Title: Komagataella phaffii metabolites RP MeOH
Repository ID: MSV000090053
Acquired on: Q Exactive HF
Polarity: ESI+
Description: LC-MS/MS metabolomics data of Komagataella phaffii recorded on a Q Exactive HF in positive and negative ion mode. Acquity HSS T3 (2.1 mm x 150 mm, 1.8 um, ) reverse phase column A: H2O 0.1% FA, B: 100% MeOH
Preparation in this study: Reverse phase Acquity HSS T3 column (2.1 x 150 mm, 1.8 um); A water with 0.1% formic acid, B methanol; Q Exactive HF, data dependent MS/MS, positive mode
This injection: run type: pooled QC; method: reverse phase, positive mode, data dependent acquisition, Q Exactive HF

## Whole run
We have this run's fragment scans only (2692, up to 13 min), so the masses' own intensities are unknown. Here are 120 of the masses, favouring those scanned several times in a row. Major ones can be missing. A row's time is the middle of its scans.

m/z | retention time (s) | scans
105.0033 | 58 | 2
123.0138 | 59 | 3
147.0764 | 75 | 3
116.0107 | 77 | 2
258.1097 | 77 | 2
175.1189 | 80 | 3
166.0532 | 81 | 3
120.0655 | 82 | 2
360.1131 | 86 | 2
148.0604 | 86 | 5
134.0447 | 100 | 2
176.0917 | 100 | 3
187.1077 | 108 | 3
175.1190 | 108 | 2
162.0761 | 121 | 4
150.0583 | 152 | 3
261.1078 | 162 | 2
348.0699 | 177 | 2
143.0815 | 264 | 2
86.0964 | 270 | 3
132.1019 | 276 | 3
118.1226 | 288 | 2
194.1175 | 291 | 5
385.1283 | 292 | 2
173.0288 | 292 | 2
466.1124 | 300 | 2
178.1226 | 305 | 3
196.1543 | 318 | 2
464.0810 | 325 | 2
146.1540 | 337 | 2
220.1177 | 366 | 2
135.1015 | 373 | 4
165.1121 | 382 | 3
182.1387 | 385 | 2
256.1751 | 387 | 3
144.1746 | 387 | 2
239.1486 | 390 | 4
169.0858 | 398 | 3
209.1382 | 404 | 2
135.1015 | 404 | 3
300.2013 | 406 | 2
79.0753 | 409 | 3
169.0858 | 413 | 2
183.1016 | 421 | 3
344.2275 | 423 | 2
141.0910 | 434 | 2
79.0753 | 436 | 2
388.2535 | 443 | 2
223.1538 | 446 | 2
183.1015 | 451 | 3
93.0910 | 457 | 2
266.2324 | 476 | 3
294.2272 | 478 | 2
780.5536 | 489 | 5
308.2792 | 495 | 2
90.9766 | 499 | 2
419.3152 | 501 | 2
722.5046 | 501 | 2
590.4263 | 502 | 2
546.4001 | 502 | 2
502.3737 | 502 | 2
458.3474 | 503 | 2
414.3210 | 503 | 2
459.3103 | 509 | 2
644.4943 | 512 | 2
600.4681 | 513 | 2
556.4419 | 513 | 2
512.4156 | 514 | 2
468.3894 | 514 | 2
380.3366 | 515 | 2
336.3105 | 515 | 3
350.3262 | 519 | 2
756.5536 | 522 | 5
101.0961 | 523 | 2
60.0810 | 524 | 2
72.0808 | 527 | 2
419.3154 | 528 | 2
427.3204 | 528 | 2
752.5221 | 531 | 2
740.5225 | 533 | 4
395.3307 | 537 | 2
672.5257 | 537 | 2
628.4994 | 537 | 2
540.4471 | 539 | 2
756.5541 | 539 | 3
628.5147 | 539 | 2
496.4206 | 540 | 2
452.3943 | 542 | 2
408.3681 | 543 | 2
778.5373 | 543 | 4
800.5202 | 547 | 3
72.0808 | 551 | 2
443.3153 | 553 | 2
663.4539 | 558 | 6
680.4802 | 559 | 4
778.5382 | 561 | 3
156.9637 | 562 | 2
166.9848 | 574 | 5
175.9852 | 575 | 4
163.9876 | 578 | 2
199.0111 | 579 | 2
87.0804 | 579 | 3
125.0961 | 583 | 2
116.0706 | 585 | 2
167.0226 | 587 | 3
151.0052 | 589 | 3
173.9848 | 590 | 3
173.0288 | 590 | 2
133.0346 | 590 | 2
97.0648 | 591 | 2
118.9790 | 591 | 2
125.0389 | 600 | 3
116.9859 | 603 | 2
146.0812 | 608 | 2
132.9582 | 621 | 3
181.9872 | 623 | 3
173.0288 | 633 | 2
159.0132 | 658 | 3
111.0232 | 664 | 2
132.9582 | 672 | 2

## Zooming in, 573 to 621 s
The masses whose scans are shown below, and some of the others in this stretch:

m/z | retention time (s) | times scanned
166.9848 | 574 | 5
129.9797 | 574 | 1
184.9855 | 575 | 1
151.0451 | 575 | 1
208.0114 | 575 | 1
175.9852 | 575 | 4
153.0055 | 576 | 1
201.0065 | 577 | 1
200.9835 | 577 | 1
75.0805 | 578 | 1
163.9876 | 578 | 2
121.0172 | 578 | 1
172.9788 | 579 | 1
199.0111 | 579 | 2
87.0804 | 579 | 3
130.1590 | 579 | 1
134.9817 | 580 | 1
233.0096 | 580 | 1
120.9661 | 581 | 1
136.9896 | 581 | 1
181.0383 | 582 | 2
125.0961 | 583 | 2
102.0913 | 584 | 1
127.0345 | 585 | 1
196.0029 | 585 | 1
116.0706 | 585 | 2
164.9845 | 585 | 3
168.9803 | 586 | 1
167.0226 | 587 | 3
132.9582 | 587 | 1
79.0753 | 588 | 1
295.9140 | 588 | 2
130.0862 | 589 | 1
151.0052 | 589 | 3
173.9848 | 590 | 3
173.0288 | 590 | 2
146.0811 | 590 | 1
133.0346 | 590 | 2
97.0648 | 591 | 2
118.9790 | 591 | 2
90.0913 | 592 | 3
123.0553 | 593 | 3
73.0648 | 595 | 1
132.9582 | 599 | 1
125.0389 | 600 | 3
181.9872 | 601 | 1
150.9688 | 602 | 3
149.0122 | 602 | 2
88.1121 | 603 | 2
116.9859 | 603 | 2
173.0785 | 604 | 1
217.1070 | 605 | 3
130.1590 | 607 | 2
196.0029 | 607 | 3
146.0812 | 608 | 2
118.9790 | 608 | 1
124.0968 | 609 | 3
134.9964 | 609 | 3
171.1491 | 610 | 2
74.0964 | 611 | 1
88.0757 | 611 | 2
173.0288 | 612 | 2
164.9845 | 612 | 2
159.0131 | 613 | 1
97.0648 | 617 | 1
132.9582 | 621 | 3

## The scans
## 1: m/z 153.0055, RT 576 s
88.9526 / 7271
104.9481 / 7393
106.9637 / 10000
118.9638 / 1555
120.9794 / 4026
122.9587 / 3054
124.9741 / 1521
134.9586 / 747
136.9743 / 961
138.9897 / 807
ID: Likely inorganic or metal-containing ion.

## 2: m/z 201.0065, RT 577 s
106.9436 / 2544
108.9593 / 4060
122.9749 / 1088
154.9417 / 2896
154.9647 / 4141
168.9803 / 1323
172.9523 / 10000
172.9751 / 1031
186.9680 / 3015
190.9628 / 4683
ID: Likely inorganic or metal-containing ion.

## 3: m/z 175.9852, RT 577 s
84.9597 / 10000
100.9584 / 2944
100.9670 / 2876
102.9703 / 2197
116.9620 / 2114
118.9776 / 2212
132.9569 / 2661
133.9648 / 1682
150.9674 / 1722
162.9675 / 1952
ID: Likely inorganic or metal-containing ion.

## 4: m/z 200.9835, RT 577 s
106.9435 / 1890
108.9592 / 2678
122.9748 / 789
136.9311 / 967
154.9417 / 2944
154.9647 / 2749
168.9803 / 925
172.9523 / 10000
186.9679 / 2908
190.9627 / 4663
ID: Likely inorganic or metal-containing ion.

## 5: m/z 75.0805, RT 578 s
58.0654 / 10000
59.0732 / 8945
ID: Best ion formula, uncertain: C4H11O+. Some main peaks are unassigned, so the spectrum may be mixed.

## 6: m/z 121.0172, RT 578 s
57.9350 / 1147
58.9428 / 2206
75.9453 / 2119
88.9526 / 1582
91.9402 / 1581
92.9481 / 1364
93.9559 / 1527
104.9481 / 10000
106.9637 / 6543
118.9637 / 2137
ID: Likely inorganic or metal-containing ion.

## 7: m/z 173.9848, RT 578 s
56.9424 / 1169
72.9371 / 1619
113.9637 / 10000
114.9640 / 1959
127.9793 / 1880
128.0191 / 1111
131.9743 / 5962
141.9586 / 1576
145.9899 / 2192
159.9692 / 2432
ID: Likely inorganic or metal-containing ion.

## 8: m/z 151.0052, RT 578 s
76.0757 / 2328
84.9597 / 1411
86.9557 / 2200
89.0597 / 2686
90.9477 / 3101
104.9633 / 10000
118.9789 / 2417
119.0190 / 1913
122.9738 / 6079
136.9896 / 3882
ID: Likely inorganic or metal-containing ion.

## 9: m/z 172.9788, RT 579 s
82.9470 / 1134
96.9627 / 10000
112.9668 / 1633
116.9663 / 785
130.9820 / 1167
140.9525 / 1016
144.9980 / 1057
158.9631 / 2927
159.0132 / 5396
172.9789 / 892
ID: Mass differences fit CH4O to 140.9525. Formula: undetermined. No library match.

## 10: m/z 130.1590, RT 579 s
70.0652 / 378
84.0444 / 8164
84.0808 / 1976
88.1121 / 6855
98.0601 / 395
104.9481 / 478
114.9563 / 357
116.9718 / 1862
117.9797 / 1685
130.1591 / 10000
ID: Ion formula C8H20N+; adduct and structure open.

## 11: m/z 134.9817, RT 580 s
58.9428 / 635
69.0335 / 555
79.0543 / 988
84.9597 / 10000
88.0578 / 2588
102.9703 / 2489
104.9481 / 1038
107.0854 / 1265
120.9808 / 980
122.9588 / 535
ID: Formula: undetermined. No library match.

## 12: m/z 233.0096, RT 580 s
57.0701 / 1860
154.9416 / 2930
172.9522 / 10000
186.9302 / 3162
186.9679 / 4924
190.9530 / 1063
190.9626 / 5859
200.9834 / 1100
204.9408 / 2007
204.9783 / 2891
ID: Likely inorganic or metal-containing ion.

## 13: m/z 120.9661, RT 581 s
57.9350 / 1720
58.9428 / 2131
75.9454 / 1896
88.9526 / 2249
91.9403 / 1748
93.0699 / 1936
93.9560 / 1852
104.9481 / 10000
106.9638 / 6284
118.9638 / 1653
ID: Likely inorganic or metal-containing ion.

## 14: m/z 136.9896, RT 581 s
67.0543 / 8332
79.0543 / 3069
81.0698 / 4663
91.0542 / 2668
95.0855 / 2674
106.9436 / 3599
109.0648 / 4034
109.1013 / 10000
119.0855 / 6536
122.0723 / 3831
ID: Formula: undetermined. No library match.

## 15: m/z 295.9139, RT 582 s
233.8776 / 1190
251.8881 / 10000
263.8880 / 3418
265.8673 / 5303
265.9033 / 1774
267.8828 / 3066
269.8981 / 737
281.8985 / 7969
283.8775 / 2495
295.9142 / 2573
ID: Likely inorganic or metal-containing ion.

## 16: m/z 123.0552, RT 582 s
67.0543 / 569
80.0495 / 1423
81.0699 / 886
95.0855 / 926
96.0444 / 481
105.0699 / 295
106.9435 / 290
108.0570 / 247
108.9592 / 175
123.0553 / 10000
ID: Nicotinamide, NC(=O)c1cccnc1; C6H6N2O, [M+H]+. No standard was run.

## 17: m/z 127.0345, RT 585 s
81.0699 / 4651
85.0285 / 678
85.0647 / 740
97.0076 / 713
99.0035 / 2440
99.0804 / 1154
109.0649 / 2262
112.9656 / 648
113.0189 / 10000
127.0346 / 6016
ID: Mass differences fit C2H4 to 99.0035. Formula: undetermined. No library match.

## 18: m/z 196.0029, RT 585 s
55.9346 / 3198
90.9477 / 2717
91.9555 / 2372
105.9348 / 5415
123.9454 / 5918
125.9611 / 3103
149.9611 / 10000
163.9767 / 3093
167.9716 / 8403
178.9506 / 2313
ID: Likely inorganic or metal-containing ion.

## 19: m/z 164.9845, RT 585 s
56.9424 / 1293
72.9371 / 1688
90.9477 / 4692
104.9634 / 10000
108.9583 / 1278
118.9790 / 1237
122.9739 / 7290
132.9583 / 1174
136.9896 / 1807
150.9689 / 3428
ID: Likely inorganic or metal-containing ion.

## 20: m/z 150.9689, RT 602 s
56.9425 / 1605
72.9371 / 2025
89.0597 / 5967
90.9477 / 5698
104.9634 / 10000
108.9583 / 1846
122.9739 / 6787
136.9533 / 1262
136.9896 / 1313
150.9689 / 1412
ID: Likely inorganic or metal-containing ion.

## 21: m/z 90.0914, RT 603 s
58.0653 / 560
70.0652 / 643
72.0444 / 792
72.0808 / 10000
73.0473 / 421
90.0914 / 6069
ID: Tentatively Dimethylethanolamine, CN(C)CCO or a related isomer (C4H11NO, [M+H]+). Class: Organonitrogen compounds.
Peak formulas, by exact mass:
  58.0653 = C3H8N+
  72.0808 = C4H10N+
  90.0914 = C4H12NO+ precursor
Possible structures for C4H11NO [M+H]+ (probability):
  Dimethylethanolamine, CN(C)CCO 45%
  something else 55%

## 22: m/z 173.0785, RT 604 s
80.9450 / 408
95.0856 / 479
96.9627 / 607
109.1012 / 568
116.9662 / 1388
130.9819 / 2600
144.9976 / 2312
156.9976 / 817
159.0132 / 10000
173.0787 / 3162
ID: Best ion formula, uncertain: C6H14NaO4+. Some main peaks are unassigned, so the spectrum may be mixed.

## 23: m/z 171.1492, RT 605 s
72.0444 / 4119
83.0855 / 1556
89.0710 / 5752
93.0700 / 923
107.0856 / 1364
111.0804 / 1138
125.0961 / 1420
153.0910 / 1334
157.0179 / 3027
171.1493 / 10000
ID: Tentatively 3-Cyclohexyl-1,1-dimethylurea, CN(C)C(=O)NC1CCCCC1 or a related isomer (C9H18N2O, [M+H]+).
Peak formulas, by exact mass:
  72.0444 = C3H6NO+
  83.0855 = C6H11+
  89.0710 = C3H9N2O+
  93.0700 = C7H9+
  107.0856 = C8H11+
  111.0804 = C7H11O+
  125.0961 = C8H13O+
  171.1493 = C9H19N2O+ precursor
Possible structures for C9H18N2O [M+H]+ (probability):
  3-Cyclohexyl-1,1-dimethylurea, CN(C)C(=O)NC1CCCCC1 19%
  something else 81%

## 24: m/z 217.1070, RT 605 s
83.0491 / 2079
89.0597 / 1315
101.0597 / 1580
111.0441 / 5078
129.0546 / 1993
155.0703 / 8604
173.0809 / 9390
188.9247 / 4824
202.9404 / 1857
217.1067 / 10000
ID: Ion C10H17O5+, likely [M+H]+ of C10H16O5; structure open.
Peak formulas, by exact mass:
  83.0491 = C5H7O+
  89.0597 = C4H9O2+
  101.0597 = C5H9O2+
  111.0441 = C6H7O2+
  129.0546 = C6H9O3+
  155.0703 = C8H11O3+
  173.0809 = C8H13O4+
  217.1067 = C10H17O5+ precursor
Possible structures (probability):
  Lactone G (AA-DEG), O=C1CCCCC(=O)OCCOCCO1 as [M+H]+ 21%
  bis(2-hydroxyethyl) hexanedioate, O=C(CCCCC(=O)OCCO)OCCO as [M+H-H2O]+ 6%
  something else 73%

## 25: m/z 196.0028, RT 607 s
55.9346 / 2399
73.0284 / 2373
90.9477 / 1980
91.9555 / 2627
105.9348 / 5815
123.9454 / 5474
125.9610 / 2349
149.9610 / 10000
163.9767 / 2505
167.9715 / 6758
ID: Likely inorganic or metal-containing ion.

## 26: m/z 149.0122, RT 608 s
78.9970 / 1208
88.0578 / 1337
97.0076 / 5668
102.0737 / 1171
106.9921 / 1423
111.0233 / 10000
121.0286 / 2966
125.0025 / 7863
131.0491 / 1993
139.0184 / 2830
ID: Formula: undetermined. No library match.

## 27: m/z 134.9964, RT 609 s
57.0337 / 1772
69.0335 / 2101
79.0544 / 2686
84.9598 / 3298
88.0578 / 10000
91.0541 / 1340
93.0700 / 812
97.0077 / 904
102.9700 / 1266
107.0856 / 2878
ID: Mass differences fit CH4O to 102.9700. Formula: undetermined. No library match.

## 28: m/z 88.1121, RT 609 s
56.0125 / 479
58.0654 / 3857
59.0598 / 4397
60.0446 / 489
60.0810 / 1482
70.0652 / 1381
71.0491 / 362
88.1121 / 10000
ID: Ion C5H14N+, likely [M+H]+ of C5H13N; structure open.

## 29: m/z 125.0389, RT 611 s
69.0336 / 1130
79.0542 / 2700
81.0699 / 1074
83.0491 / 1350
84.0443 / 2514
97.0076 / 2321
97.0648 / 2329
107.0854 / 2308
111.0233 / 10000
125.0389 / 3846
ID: Mass differences fit C2H4 to 97.0076. Formula: undetermined. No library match.

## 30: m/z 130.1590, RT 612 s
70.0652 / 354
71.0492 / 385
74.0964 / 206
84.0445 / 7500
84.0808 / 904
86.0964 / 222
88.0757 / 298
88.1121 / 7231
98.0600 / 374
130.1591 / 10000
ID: Ion formula C8H20N+; adduct and structure open.

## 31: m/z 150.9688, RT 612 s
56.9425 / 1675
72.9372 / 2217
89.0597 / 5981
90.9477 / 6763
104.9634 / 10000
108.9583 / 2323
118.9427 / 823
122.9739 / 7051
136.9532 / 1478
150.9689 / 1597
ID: Likely inorganic or metal-containing ion.

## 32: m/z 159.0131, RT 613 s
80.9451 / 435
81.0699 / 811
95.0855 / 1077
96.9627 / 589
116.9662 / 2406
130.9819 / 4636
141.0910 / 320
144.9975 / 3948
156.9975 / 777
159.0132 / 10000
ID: Likely inorganic or metal-containing ion.

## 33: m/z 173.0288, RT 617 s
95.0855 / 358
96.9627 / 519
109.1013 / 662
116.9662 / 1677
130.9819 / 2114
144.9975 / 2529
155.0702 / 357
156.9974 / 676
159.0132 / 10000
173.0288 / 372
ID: Probably not a sample metabolite as such: magnesium adduct ion, MgC4H6N4ONa+.

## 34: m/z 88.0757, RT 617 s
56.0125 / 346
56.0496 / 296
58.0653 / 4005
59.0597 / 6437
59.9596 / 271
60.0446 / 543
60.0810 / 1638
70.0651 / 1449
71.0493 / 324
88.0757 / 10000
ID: Ion C4H10NO+, likely [M+H]+ of C4H9NO; structure open.
Peak formulas, by exact mass:
  56.0496 = C3H6N+
  58.0653 = C3H8N+
  60.0446 = C2H6NO+
  60.0810 = C3H10N+
  70.0651 = C4H8N+
  71.0493 = C4H7O+
  88.0757 = C4H10NO+ precursor
Possible structures for C4H9NO [M+H]+ (probability):
  Butyramide, CCCC(N)=O 14%
  Isobutyramide, CC(C)C(N)=O 6%
  Morpholine, C1COCCN1 5%
  3-ethylaziridin-2-ol, CCC1NC1O 4%
  something else 71%

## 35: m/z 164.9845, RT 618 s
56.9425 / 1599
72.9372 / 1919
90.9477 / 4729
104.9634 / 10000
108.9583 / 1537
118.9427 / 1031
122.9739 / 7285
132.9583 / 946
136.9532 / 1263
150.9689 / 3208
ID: Probably not a sample metabolite as such: iron adduct ion, FeC3H9O4+.

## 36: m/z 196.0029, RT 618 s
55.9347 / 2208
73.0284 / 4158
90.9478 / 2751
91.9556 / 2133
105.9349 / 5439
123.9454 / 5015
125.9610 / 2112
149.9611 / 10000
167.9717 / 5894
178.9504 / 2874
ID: Likely inorganic or metal-containing ion.

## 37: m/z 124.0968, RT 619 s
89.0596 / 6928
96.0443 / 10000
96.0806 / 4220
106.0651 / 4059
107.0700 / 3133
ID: Ion C4H14NO3+, likely [M+NH4]+ of C4H10O3; structure open.

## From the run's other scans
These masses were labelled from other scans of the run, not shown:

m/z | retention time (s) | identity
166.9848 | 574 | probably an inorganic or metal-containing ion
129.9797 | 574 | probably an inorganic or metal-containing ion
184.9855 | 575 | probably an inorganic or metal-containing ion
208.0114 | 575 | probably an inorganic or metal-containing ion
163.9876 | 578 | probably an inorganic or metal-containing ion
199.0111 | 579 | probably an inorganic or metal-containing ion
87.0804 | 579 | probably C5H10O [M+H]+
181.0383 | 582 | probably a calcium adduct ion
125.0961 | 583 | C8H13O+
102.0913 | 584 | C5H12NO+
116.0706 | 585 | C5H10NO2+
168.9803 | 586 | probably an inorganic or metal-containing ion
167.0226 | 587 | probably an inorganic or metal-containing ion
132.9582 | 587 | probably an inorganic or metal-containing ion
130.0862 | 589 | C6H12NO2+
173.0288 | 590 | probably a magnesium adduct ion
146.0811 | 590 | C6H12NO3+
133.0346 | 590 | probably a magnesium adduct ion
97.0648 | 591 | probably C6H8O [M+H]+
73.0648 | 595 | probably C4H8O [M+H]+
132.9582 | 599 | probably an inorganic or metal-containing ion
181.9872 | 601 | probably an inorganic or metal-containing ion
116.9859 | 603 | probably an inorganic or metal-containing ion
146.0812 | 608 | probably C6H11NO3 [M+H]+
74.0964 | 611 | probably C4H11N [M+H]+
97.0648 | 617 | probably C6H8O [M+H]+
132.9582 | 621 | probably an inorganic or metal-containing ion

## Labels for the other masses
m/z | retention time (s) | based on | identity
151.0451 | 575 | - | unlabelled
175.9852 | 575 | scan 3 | probably an inorganic or metal-containing ion
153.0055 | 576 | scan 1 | probably an inorganic or metal-containing ion
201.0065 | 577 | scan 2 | probably an inorganic or metal-containing ion
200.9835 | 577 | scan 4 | probably an inorganic or metal-containing ion
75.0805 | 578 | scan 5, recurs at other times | tentatively C4H11O+ (the spectrum may be mixed) (perhaps background, or a peak's tail)
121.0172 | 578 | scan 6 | probably an inorganic or metal-containing ion
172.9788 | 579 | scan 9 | unlabelled
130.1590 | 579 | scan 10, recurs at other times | probably C8H20N+ (perhaps background, or a peak's tail)
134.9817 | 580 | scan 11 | unlabelled
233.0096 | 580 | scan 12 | probably an inorganic or metal-containing ion
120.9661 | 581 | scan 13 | probably an inorganic or metal-containing ion
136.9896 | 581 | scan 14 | unlabelled
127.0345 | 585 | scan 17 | unlabelled
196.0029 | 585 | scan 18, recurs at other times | probably an inorganic or metal-containing ion (perhaps background, or a peak's tail)
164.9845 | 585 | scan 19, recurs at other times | probably an inorganic or metal-containing ion (perhaps background, or a peak's tail)
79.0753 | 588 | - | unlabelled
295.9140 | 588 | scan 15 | probably an inorganic or metal-containing ion
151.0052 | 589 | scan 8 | probably an inorganic or metal-containing ion
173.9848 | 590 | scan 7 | probably an inorganic or metal-containing ion
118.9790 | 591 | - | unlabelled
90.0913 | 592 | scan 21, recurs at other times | tentatively Dimethylethanolamine or an isomer, C4H11NO [M+H]+ (perhaps background, or a peak's tail)
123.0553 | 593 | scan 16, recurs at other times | likely Nicotinamide, C6H6N2O [M+H]+ (perhaps background, or a peak's tail)
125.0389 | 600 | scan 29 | unlabelled
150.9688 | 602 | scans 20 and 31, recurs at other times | probably an inorganic or metal-containing ion (perhaps background, or a peak's tail)
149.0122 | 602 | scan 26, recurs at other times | unlabelled (perhaps background, or a peak's tail)
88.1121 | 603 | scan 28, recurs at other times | probably C5H13N [M+H]+ (perhaps background, or a peak's tail)
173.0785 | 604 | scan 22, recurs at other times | tentatively C6H14NaO4+ (the spectrum may be mixed) (perhaps background, or a peak's tail)
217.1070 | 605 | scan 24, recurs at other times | probably C10H16O5 [M+H]+ (perhaps background, or a peak's tail)
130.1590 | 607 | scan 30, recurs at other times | probably C8H20N+ (perhaps background, or a peak's tail)
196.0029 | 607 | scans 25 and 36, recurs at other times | probably an inorganic or metal-containing ion (perhaps background, or a peak's tail)
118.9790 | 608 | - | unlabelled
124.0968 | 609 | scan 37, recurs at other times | probably C4H10O3 [M+NH4]+ (perhaps background, or a peak's tail)
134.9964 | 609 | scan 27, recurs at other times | unlabelled (perhaps background, or a peak's tail)
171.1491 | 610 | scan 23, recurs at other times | tentatively 3-Cyclohexyl-1,1-dimethylurea or an isomer, C9H18N2O [M+H]+ (perhaps background, or a peak's tail)
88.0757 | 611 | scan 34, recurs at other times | probably C4H9NO [M+H]+ (perhaps background, or a peak's tail)
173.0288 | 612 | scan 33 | probably a magnesium adduct ion
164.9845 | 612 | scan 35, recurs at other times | probably an iron adduct ion (perhaps background, or a peak's tail)
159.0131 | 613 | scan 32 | probably an inorganic or metal-containing ion